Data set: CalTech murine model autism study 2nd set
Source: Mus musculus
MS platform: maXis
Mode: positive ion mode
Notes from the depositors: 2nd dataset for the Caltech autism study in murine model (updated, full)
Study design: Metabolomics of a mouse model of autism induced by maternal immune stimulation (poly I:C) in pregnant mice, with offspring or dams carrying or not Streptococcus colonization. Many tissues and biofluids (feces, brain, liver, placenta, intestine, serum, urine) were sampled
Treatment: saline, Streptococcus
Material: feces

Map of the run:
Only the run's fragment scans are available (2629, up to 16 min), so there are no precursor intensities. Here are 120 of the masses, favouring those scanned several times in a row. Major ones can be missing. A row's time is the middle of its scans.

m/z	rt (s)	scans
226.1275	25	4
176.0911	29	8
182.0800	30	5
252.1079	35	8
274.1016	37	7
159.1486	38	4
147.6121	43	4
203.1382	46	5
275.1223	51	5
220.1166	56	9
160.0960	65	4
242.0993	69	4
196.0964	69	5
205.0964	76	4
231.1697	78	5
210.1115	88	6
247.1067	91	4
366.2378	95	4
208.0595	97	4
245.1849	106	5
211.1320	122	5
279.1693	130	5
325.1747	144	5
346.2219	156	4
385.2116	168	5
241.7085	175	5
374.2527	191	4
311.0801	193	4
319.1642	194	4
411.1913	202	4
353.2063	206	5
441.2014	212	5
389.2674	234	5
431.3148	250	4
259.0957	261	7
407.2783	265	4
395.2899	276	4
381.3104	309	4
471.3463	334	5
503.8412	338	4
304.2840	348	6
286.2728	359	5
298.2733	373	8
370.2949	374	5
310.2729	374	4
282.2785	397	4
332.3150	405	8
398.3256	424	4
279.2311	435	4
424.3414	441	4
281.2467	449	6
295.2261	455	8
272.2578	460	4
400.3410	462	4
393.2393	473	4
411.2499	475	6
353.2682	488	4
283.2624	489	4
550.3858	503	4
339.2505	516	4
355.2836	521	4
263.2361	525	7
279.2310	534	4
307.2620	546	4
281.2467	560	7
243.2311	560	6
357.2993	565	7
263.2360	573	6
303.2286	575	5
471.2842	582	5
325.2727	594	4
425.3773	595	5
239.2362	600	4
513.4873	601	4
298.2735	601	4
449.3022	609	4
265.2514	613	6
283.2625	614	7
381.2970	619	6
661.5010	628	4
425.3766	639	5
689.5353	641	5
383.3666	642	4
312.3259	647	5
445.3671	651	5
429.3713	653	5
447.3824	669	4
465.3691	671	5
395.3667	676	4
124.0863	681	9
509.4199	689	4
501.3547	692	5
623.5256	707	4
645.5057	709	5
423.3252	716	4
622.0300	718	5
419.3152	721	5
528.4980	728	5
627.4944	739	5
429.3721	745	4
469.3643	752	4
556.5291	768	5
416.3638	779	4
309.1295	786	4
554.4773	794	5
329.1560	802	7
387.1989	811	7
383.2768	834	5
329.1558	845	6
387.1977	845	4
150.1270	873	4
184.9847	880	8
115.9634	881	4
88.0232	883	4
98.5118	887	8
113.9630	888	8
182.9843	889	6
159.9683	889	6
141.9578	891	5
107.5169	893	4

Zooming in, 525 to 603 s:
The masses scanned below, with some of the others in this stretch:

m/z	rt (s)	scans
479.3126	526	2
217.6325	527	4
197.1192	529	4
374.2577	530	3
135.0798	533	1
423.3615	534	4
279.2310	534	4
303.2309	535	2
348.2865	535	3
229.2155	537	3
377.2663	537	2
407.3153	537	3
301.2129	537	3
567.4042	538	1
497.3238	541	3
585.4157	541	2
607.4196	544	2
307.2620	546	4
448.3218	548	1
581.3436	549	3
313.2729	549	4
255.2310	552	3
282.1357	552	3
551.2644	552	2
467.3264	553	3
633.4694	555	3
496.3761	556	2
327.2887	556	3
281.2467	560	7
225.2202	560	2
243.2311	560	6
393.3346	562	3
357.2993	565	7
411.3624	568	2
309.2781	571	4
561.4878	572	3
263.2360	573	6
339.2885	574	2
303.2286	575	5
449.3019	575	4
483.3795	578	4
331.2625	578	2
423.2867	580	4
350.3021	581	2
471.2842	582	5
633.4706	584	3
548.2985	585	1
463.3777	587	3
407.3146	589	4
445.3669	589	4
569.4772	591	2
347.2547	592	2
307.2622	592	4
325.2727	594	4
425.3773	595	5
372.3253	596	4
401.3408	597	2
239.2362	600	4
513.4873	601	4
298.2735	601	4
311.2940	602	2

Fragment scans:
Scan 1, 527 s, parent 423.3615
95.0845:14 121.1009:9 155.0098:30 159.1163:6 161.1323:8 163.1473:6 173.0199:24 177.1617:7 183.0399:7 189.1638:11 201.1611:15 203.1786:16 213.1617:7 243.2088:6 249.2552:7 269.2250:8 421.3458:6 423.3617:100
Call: The ion is C30H47O+. A better scan would help confirm this.

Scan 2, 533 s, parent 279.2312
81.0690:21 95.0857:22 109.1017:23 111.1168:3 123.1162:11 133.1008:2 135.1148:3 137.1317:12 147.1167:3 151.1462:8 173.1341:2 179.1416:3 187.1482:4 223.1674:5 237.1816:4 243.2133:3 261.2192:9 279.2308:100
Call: Probably FA 18:3, C18H30O2, as [M+H]+.
Assigned peaks:
- 279.2308: C18H31O2+ precursor
- 261.2192: C18H29O+ (H2O lost)
- 223.1674: C14H23O2+ (C4H8 lost)
- 179.1416: C12H19O+ (C6H12O lost)
- 147.1167: C11H15+ (C7H16O2 lost)
- 137.1317: C10H17+ (C8H14O2 lost)
- 133.1008: C10H13+ (C8H18O2 lost)
- 123.1162: C9H15+ (C9H16O2 lost)
- 111.1168: C8H15+ (C10H16O2 lost)
- 109.1017: C8H13+ (C10H18O2 lost)
- 95.0857: C7H11+ (C11H20O2 lost)
- 81.0690: C6H9+ (C12H22O2 lost)

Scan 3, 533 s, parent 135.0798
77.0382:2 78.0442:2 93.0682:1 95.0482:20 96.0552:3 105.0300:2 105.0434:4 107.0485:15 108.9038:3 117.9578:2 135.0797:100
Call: Best ion formula, uncertain: C9H11O+. A better scan would help confirm this.
Assigned peaks:
- 135.0797: C9H11O+ precursor
- 107.0485: C7H7O+ (C2H4 lost)
- 95.0482: C6H7O+ (C3H4 lost)
- 77.0382: C6H5+ (C3H6O lost)

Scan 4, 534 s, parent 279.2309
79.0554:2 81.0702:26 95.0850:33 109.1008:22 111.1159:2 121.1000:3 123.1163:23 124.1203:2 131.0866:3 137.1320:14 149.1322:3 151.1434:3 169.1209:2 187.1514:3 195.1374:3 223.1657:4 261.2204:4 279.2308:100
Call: Probably FA 18:3, C18H30O2, as [M+H]+.
Assigned peaks:
- 279.2308: C18H31O2+ precursor
- 261.2204: C18H29O+ (H2O lost)
- 195.1374: C12H19O2+ (C6H12 lost)
- 169.1209: C10H17O2+ (C8H14 lost)
- 149.1322: C11H17+ (C7H14O2 lost)
- 137.1320: C10H17+ (C8H14O2 lost)
- 123.1163: C9H15+ (C9H16O2 lost)
- 121.1000: C9H13+ (C9H18O2 lost)
- 111.1159: C8H15+ (C10H16O2 lost)
- 109.1008: C8H13+ (C10H18O2 lost)
- 95.0850: C7H11+ (C11H20O2 lost)
- 81.0702: C6H9+ (C12H22O2 lost)

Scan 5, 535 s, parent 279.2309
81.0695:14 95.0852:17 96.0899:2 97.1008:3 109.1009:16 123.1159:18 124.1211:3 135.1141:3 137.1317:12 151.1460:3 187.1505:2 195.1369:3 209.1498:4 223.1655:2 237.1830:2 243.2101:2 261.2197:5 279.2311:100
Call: The ion is C18H31O2+.
Assigned peaks:
- 279.2311: C18H31O2+ precursor
- 261.2197: C18H29O+ (H2O lost)
- 243.2101: C18H27+ (2 H2O lost)
- 237.1830: C15H25O2+ (C3H6 lost)
- 195.1369: C12H19O2+ (C6H12 lost)
- 137.1317: C10H17+ (C8H14O2 lost)
- 123.1159: C9H15+ (C9H16O2 lost)
- 109.1009: C8H13+ (C10H18O2 lost)
- 97.1008: C7H13+ (C11H18O2 lost)
- 95.0852: C7H11+ (C11H20O2 lost)
- 81.0695: C6H9+ (C12H22O2 lost)

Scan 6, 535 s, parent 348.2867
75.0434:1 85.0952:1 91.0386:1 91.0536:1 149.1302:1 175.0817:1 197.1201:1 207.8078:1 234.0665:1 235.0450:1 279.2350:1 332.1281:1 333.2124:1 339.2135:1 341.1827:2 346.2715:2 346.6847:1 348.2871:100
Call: The ion is C20H39NNaO2+. Another ion of the same compound would help confirm this.

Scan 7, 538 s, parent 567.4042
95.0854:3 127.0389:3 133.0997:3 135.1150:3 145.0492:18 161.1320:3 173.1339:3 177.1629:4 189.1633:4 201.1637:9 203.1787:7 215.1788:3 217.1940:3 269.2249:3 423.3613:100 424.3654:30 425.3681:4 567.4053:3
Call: Best ion formula, uncertain: C36H55O5+.
Candidates for C36H56O6 [M+H-H2O]+, with the chance of each:
- CC1=C(O)C(=O)CC(OC2CC(C)(C)CC3C4=CCC5C6(C)CCC(O)C(C)(CO)C6CCC5(C)C4(C)CCC23C)O1, p=0.14
- other, p=0.86
Assigned peaks:
- 567.4053: C36H55O5+ precursor
- 423.3613: C30H47O+ (C6H8O4 lost)
- 203.1787: C15H23+
- 201.1637: C15H21+
- 145.0492: C6H9O4+

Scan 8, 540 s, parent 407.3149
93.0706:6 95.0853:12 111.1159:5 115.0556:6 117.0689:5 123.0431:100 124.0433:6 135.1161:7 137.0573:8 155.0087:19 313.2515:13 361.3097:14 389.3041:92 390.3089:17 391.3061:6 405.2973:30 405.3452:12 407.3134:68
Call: Likely formula C25H42O4 ([M+H]+, ion C25H43O4+).
Candidates for C25H42O4 [M+H]+, with the chance of each:
- O=C(O)CCCCCCCCCCCCCCCCCCc1cc(O)cc(O)c1 (in silico), p=0.10
- other, p=0.90
Assigned peaks:
- 407.3134: C25H43O4+ precursor
- 389.3041: C25H41O3+ (H2O lost)
- 361.3097: C24H41O2+ (CH2O2 lost)
- 313.2515: C22H33O+
- 135.1161: C10H15+
- 123.0431: C7H7O2+
- 117.0689: C9H9+
- 111.1159: C8H15+
- 95.0853: C7H11+

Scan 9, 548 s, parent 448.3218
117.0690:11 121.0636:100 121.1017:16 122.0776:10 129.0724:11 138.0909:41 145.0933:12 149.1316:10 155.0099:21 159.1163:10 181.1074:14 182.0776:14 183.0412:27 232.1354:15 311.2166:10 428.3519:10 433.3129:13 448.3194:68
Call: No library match. Formula: undetermined. By mass alone: 159.1163 C12H15+, 149.1316 C11H17+, 138.0909 C8H12NO+, 117.0690 C9H9+.

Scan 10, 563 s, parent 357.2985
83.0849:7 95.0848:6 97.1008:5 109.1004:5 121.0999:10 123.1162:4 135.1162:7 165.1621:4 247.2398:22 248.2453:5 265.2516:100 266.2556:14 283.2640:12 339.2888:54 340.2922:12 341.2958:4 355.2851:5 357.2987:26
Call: C21H40O4, [M+H]+: MG 18:1 or an isomer (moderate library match). Double-bond position and branching are not determined.
Assigned peaks:
- 357.2987: C21H41O4+ precursor
- 339.2888: C21H39O3+ (H2O lost)
- 265.2516: C18H33O+ (C3H8O3 lost)
- 247.2398: C18H31+
- 135.1162: C10H15+
- 123.1162: C9H15+
- 121.0999: C9H13+
- 109.1004: C8H13+
- 97.1008: C7H13+
- 95.0848: C7H11+
- 83.0849: C6H11+

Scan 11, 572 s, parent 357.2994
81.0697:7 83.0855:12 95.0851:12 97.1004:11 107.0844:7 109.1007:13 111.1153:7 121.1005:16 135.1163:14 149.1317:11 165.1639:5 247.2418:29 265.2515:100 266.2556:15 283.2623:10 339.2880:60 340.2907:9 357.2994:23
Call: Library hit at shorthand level: MG 18:1 | C21H40O4 | [M+H]+.
Assigned peaks:
- 357.2994: C21H41O4+ precursor
- 339.2880: C21H39O3+ (H2O lost)
- 283.2623: C18H35O2+ (C3H6O2 lost)
- 265.2515: C18H33O+ (C3H8O3 lost)
- 247.2418: C18H31+
- 165.1639: C12H21+ (C9H20O4 lost)
- 149.1317: C11H17+
- 135.1163: C10H15+
- 121.1005: C9H13+
- 109.1007: C8H13+
- 107.0844: C8H11+
- 97.1004: C7H13+
- 95.0851: C7H11+
- 83.0855: C6H11+
- 81.0697: C6H9+

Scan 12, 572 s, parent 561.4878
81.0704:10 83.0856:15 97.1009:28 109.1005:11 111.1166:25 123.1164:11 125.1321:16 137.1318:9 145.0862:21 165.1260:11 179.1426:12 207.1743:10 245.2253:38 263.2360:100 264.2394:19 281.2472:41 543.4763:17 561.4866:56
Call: The ion is C36H65O4+. Class: Fatty Acyls.
Assigned peaks:
- 561.4866: C36H65O4+ precursor
- 543.4763: C36H63O3+ (H2O lost)
- 281.2472: C18H33O2+
- 263.2360: C18H31O+
- 245.2253: C18H29+
- 207.1743: C14H23O+
- 179.1426: C12H19O+
- 165.1260: C11H17O+
- 145.0862: C7H13O3+
- 137.1318: C10H17+
- 125.1321: C9H17+
- 123.1164: C9H15+
- 111.1166: C8H15+
- 109.1005: C8H13+
- 97.1009: C7H13+
- 83.0856: C6H11+
- 81.0704: C6H9+

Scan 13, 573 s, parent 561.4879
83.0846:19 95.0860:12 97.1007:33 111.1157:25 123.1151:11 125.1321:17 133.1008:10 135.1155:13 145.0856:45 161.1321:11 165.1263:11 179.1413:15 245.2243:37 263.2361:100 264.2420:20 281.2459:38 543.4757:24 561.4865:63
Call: The ion is C36H65O4+. Class: Fatty Acyls.
Assigned peaks:
- 561.4865: C36H65O4+ precursor
- 543.4757: C36H63O3+ (H2O lost)
- 281.2459: C18H33O2+
- 263.2361: C18H31O+
- 245.2243: C18H29+
- 165.1263: C11H17O+
- 161.1321: C12H17+
- 145.0856: C7H13O3+
- 135.1155: C10H15+
- 133.1008: C10H13+
- 125.1321: C9H17+
- 111.1157: C8H15+
- 97.1007: C7H13+
- 95.0860: C7H11+
- 83.0846: C6H11+

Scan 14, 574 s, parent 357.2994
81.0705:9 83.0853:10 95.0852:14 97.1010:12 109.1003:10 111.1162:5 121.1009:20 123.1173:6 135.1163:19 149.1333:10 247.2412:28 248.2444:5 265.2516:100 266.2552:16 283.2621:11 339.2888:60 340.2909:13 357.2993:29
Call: Lipid MG 18:1 (C21H40O4, [M+H]+), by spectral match.
Assigned peaks:
- 357.2993: C21H41O4+ precursor
- 339.2888: C21H39O3+ (H2O lost)
- 283.2621: C18H35O2+ (C3H6O2 lost)
- 265.2516: C18H33O+ (C3H8O3 lost)
- 247.2412: C18H31+
- 135.1163: C10H15+
- 123.1173: C9H15+
- 121.1009: C9H13+
- 111.1162: C8H15+
- 109.1003: C8H13+
- 97.1010: C7H13+
- 95.0852: C7H11+
- 83.0853: C6H11+
- 81.0705: C6H9+

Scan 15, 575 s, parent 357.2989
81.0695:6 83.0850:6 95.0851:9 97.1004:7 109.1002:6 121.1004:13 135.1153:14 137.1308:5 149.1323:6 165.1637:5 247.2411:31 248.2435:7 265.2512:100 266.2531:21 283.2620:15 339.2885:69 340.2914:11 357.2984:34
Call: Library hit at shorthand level: MG 18:1 | C21H40O4 | [M+H]+. The chain is known only by its carbons and double bonds.
Assigned peaks:
- 357.2984: C21H41O4+ precursor
- 339.2885: C21H39O3+ (H2O lost)
- 283.2620: C18H35O2+ (C3H6O2 lost)
- 265.2512: C18H33O+ (C3H8O3 lost)
- 247.2411: C18H31+
- 165.1637: C12H21+ (C9H20O4 lost)
- 149.1323: C11H17+
- 121.1004: C9H13+
- 109.1002: C8H13+
- 97.1004: C7H13+
- 95.0851: C7H11+
- 83.0850: C6H11+
- 81.0695: C6H9+

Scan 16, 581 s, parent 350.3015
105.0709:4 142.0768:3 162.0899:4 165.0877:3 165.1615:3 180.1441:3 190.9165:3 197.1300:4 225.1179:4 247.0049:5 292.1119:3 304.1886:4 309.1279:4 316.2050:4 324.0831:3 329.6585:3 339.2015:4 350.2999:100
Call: The ion is C20H41NNaO2+. Another ion of the same compound would help confirm this.

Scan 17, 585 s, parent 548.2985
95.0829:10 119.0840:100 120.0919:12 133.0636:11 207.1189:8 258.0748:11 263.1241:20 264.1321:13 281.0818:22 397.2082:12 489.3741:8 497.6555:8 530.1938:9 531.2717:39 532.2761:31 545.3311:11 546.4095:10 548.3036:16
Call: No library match. Formula: undetermined. Losses from the precursor: NH3 to 531.2717.

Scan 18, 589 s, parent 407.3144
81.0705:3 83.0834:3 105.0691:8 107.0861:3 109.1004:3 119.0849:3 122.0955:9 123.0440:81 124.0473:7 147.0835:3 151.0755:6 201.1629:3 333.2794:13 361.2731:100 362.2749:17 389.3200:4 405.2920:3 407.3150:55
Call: Likely formula C25H42O4 ([M+H]+, ion C25H43O4+).
Assigned peaks:
- 407.3150: C25H43O4+ precursor
- 361.2731: C23H37O3+ (C2H6O lost)
- 151.0755: C9H11O2+
- 123.0440: C7H7O2+
- 105.0691: C8H9+

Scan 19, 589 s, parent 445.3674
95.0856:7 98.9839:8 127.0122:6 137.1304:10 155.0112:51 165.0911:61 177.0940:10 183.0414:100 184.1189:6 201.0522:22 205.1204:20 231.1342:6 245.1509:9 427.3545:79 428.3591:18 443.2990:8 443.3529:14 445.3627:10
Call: The ion is C29H49O3+. A better scan would help confirm this.

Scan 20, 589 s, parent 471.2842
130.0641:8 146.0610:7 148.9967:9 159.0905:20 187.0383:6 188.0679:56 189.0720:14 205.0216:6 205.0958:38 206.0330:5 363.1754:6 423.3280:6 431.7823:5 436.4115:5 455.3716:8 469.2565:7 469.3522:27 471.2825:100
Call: Best ion formula, uncertain: C27H39N2O5+.
Assigned peaks:
- 471.2825: C27H39N2O5+ precursor
- 205.0958: C11H13N2O2+
- 187.0383: C11H7O3+
- 159.0905: C10H11N2+
- 130.0641: C9H8N+

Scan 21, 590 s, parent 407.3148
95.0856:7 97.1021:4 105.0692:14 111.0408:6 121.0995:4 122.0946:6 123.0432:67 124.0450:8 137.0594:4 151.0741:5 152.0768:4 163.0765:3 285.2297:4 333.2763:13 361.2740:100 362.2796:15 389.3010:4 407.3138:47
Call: Likely formula C25H42O4 ([M+H]+, ion C25H43O4+).
Assigned peaks:
- 407.3138: C25H43O4+ precursor
- 361.2740: C23H37O3+ (C2H6O lost)
- 333.2763: C22H37O2+ (C3H6O2 lost)
- 151.0741: C9H11O2+
- 123.0432: C7H7O2+
- 105.0692: C8H9+
- 95.0856: C7H11+

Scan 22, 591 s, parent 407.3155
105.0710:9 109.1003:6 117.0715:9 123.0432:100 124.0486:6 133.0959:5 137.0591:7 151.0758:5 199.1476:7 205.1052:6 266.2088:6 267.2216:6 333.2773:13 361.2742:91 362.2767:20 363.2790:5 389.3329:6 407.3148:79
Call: Best ion formula, uncertain: C25H43O4+. A better scan would help confirm this.
Assigned peaks:
- 407.3148: C25H43O4+ precursor
- 333.2773: C22H37O2+ (C3H6O2 lost)
- 199.1476: C15H19+
- 137.0591: C8H9O2+
- 123.0432: C7H7O2+
- 109.1003: C8H13+

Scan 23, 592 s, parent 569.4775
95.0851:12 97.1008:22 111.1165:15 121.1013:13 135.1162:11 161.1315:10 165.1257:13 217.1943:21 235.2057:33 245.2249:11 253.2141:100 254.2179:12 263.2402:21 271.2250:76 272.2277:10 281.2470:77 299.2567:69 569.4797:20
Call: Best ion formula, uncertain: C34H65O6+.
Assigned peaks:
- 569.4797: C34H65O6+ precursor
- 299.2567: C18H35O3+
- 281.2470: C18H33O2+
- 271.2250: C16H31O3+
- 253.2141: C16H29O2+
- 245.2249: C18H29+
- 235.2057: C16H27O+
- 217.1943: C16H25+
- 161.1315: C12H17+
- 135.1162: C10H15+
- 121.1013: C9H13+
- 111.1165: C8H15+
- 97.1008: C7H13+
- 95.0851: C7H11+

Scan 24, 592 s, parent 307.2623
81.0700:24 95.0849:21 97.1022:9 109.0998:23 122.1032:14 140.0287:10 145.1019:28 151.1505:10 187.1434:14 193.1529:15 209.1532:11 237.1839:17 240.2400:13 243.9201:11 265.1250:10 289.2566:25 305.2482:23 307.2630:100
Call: The ion is C20H35O2+.

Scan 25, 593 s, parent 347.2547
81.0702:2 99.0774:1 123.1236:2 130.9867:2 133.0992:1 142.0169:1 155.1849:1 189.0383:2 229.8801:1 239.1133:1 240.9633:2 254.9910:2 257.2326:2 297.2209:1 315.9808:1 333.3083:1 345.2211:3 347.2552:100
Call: The ion is C20H36NaO3+. Another ion of the same compound would help confirm this.

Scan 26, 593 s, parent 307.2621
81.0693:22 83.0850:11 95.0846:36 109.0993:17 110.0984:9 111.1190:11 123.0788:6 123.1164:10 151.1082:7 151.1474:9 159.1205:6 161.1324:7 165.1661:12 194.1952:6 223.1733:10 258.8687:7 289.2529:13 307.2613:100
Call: The ion is C20H35O2+.

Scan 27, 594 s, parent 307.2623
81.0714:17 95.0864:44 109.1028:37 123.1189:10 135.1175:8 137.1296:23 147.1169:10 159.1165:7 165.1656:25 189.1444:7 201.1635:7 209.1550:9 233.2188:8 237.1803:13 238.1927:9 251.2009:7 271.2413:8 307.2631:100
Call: The ion is C20H35O2+.

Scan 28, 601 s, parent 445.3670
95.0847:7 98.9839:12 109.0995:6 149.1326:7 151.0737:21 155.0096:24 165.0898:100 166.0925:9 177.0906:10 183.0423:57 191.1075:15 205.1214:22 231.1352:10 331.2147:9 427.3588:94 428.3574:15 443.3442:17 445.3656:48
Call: Best ion formula, uncertain: C29H49O3+. A better scan would help confirm this.

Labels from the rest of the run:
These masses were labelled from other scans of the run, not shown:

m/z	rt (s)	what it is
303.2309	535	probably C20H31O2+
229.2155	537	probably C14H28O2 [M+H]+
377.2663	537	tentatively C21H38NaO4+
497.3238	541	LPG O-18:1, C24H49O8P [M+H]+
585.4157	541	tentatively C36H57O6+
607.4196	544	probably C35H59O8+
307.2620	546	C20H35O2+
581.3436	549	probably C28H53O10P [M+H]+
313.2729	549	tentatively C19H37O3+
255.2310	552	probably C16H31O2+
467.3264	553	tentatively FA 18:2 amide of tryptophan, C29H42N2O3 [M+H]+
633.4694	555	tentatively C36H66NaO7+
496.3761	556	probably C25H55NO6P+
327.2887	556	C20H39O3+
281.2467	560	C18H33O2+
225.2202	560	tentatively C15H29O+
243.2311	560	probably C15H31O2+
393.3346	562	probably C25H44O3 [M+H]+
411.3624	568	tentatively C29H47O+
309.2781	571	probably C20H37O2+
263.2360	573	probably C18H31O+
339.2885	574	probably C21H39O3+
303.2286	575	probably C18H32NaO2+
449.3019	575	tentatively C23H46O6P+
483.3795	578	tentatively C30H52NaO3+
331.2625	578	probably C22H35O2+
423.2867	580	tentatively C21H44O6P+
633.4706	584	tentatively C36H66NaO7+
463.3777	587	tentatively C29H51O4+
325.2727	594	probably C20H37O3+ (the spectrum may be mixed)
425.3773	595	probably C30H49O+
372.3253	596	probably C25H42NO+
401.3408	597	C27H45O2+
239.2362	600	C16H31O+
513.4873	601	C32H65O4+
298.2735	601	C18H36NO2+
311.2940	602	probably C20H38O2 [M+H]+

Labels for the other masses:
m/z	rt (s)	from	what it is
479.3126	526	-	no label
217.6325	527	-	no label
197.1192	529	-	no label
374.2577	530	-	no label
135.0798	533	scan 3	tentatively C9H11O+
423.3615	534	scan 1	probably C30H47O+
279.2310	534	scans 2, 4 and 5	likely FA 18:3, C18H30O2 [M+H]+
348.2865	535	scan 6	probably C20H39NNaO2+
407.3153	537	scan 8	probably C25H42O4 [M+H]+
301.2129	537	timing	probably [M+Na]+ of the molecule that gives 279.2310 (likely FA 18:3)
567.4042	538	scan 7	tentatively C36H55O5+
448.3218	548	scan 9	no label
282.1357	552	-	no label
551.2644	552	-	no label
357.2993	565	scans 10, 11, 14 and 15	putatively MG 18:1, C21H40O4 [M+H]+
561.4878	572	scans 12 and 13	C36H65O4+
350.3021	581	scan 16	probably C20H41NNaO2+
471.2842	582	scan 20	tentatively C27H39N2O5+
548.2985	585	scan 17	no label
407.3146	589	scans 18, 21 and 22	probably C25H42O4 [M+H]+
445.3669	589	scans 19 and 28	probably C29H49O3+
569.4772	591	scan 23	tentatively C34H65O6+
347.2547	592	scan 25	probably C20H36NaO3+
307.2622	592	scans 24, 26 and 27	probably C20H35O2+

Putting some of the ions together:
- At 534 s, 2 masses probably come from one molecule, likely FA 18:3 (C18H30O2): 279.2310 [M+H]+ and 301.2129 [M+Na]+.